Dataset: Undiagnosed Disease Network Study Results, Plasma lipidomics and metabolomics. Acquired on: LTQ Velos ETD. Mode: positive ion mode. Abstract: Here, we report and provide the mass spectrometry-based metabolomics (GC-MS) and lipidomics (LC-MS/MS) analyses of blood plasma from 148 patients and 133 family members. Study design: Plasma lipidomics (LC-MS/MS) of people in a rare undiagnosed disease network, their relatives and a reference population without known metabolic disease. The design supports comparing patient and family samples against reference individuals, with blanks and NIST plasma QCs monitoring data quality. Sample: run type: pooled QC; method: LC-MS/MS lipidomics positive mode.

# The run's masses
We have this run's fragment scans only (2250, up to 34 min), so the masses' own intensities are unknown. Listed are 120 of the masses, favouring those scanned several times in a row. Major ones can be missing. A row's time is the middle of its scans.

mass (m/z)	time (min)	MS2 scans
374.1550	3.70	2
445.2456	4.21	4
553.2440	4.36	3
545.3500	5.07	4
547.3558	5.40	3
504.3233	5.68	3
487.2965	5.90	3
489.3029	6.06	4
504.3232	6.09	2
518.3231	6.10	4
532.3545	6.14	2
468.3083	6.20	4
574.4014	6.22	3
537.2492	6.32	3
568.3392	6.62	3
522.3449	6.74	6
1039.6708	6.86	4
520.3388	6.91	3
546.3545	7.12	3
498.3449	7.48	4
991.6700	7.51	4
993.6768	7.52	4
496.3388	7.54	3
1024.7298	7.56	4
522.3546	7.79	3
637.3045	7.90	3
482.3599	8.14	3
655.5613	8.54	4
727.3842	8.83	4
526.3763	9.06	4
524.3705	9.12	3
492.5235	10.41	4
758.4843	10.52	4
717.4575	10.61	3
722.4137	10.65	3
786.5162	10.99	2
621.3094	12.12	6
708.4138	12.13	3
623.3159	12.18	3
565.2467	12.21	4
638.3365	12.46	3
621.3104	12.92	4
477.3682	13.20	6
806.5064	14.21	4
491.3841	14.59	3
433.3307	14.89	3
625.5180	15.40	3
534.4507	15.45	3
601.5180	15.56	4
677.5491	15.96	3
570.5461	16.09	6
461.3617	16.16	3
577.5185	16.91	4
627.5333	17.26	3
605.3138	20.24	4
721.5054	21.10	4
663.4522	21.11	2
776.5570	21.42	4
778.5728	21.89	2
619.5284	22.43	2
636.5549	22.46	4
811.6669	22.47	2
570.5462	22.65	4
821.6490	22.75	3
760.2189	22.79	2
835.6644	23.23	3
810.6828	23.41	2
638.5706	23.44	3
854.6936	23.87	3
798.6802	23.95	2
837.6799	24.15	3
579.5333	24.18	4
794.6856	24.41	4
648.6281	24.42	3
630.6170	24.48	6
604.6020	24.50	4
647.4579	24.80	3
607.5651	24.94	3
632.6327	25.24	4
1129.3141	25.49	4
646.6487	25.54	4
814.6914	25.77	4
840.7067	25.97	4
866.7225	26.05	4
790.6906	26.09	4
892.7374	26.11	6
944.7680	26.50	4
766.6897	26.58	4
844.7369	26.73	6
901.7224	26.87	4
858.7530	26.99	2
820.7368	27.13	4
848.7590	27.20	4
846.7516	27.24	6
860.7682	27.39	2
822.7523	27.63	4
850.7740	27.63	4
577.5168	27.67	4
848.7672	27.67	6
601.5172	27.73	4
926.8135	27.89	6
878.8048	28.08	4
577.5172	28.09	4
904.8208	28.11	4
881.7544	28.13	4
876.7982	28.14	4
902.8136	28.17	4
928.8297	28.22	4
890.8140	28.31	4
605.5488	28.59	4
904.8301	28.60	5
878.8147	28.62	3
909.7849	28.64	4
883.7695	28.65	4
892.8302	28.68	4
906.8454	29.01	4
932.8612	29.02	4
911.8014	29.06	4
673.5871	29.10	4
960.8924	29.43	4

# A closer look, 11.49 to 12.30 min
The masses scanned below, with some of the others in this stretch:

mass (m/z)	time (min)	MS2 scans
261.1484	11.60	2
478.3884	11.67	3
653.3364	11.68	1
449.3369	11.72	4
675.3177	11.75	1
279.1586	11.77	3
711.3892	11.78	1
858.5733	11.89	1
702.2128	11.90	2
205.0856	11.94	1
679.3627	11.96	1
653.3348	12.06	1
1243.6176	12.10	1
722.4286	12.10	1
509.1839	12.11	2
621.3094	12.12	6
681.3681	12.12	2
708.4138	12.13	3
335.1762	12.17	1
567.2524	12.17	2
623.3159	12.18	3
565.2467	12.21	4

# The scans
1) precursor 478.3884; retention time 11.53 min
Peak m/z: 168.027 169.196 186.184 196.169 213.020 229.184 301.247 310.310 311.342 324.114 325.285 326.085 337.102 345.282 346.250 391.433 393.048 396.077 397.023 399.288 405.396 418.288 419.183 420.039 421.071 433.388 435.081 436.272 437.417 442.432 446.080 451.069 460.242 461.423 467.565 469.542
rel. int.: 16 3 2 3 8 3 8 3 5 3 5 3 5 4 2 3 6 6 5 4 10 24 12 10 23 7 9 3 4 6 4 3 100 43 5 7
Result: Best ion formula, uncertain: C29H52NO4+. This scan alone may not settle the call. Some main peaks are unassigned, so the spectrum may be mixed.

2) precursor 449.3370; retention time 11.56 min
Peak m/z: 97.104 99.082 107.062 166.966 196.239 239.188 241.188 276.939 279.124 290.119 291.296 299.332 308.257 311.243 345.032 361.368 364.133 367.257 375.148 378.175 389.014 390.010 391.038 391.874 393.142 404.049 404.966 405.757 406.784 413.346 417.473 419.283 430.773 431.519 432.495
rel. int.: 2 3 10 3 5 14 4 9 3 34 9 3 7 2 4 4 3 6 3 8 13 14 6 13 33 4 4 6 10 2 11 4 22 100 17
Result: Best ion formula, uncertain: C26H45N2O4+. This scan alone may not settle the call. Some main peaks are unassigned, so the spectrum may be mixed.

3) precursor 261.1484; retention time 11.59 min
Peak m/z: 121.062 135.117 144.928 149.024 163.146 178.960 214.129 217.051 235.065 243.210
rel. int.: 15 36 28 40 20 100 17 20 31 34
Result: Ion formula C16H21O3+; adduct and structure open. This ion alone may not settle the call.

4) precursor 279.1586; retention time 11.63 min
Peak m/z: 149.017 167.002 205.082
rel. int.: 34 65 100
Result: Ion formula C16H23O4+; adduct and structure open. This scan alone may not settle the call. Some main peaks are unassigned, so the spectrum may be mixed.

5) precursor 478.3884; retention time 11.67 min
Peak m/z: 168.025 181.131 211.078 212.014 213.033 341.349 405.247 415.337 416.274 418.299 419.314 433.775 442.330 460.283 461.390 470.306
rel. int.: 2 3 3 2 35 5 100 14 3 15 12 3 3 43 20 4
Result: Best ion formula, uncertain: C29H52NO4+. Some main peaks are unassigned, so the spectrum may be mixed.

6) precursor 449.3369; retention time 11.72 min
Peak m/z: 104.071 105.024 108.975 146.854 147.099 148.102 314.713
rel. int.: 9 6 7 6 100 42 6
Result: Best ion formula, uncertain: C26H45N2O4+. This scan alone may not settle the call. Some main peaks are unassigned, so the spectrum may be mixed.

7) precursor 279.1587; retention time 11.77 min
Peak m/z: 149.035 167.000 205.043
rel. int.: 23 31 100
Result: Ion formula C16H23O4+; adduct and structure open. This scan alone may not settle the call. Some main peaks are unassigned, so the spectrum may be mixed.

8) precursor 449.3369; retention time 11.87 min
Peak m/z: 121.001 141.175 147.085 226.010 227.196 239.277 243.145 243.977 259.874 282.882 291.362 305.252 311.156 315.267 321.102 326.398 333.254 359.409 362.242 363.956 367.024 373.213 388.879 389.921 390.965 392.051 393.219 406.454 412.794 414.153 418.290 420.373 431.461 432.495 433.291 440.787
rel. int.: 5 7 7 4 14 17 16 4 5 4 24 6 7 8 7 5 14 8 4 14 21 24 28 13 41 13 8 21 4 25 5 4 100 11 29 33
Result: Best ion formula, uncertain: C26H45N2O4+. This scan alone may not settle the call. Some main peaks are unassigned, so the spectrum may be mixed.

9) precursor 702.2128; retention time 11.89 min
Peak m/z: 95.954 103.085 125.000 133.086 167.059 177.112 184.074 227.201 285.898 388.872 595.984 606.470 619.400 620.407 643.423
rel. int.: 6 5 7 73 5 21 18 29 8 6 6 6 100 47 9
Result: Reads as siloxane background ion. This scan alone may not settle the call. Estimated probability 0.93.

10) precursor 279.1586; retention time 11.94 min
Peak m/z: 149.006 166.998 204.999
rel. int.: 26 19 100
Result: Ion formula C16H23O4+; adduct and structure open. This scan alone may not settle the call. Some main peaks are unassigned, so the spectrum may be mixed.

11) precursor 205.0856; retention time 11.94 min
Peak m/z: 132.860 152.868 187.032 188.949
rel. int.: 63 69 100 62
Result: Best ion formula, uncertain: C12H13O3+.

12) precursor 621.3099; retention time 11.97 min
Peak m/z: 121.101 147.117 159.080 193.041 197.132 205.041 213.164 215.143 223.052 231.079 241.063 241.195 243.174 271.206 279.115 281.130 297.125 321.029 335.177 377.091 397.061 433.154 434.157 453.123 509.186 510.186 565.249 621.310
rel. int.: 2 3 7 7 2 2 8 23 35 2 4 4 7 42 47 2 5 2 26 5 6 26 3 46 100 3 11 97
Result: C33H51O7P2+; most likely C33H50O7P2 as [M+H]+. No structure assigned. Estimated probability 0.96. Class: Benzene and substituted derivatives.
Peaks:
- 621.310 C33H51O7P2+ precursor
- 565.249 C29H43O7P2+
- 509.186 C25H35O7P2+
- 453.123 C21H27O7P2+
- 433.154 C19H31O7P2+
- 397.061 C17H19O7P2+
- 377.091 C15H23O7P2+
- 335.177 C19H28O3P+
- 297.125 C15H22O4P+
- 279.115 C15H20O3P+
- 271.206 C19H27O+
- 243.174 C17H23O+
- 223.052 C11H12O3P+
- 215.143 C15H19O+
- 213.164 C16H21+
- 159.080 C11H11O+

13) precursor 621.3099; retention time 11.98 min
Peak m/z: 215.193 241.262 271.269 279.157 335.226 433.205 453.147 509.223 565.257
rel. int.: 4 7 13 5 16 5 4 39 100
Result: Ion formula C33H51O7P2+; adduct and structure open. This scan alone may not settle the call. Some main peaks are unassigned, so the spectrum may be mixed.

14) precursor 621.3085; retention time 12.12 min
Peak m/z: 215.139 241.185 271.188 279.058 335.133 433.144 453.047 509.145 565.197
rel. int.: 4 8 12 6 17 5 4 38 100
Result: Ion formula C33H51O7P2+; adduct and structure open. This scan alone may not settle the call. Some main peaks are unassigned, so the spectrum may be mixed.

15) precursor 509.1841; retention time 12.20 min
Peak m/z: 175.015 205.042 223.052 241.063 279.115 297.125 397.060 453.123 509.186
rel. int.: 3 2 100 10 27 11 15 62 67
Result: Reads as metal adduct ion. Estimated probability 0.66.

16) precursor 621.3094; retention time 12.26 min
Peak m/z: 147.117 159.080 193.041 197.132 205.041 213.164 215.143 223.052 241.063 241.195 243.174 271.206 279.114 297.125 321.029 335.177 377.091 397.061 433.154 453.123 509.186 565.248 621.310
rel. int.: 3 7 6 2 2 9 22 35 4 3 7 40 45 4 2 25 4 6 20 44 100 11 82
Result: C33H51O7P2+; most likely C33H50O7P2 as [M+H]+. No structure assigned. Estimated probability 0.96. Class: Benzene and substituted derivatives.
Peaks:
- 621.310 C33H51O7P2+ precursor
- 565.248 C29H43O7P2+
- 509.186 C25H35O7P2+
- 453.123 C21H27O7P2+
- 433.154 C19H31O7P2+
- 397.061 C17H19O7P2+
- 335.177 C19H28O3P+
- 279.114 C15H20O3P+
- 271.206 C19H27O+
- 243.174 C17H23O+
- 223.052 C11H12O3P+
- 215.143 C15H19O+
- 213.164 C16H21+
- 159.080 C11H11O+

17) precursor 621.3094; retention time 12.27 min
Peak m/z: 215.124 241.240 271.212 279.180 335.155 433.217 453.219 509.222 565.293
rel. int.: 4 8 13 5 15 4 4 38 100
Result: Ion formula C33H51O7P2+; adduct and structure open. This scan alone may not settle the call. Some main peaks are unassigned, so the spectrum may be mixed.

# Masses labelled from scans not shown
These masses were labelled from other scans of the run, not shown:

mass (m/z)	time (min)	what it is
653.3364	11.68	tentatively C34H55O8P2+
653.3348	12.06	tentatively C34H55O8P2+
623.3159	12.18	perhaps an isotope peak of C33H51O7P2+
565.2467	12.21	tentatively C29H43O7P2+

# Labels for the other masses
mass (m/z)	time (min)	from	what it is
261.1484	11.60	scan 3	probably C16H21O3+
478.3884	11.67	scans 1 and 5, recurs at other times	tentatively C29H52NO4+ (the spectrum may be mixed) (perhaps background, or a peak's tail)
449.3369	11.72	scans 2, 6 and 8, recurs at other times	tentatively C26H45N2O4+ (the spectrum may be mixed) (perhaps background, or a peak's tail)
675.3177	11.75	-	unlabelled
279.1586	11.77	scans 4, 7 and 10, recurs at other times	probably C16H23O4+ (the spectrum may be mixed) (perhaps background, or a peak's tail)
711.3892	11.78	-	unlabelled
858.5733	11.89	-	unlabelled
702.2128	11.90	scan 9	probably a siloxane background ion
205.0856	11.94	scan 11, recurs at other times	tentatively C12H13O3+ (perhaps background, or a peak's tail)
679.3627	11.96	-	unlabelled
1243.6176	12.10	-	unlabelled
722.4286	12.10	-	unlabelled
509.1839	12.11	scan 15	probably a metal adduct ion
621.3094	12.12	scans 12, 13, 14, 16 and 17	probably C33H50O7P2 [M+H]+
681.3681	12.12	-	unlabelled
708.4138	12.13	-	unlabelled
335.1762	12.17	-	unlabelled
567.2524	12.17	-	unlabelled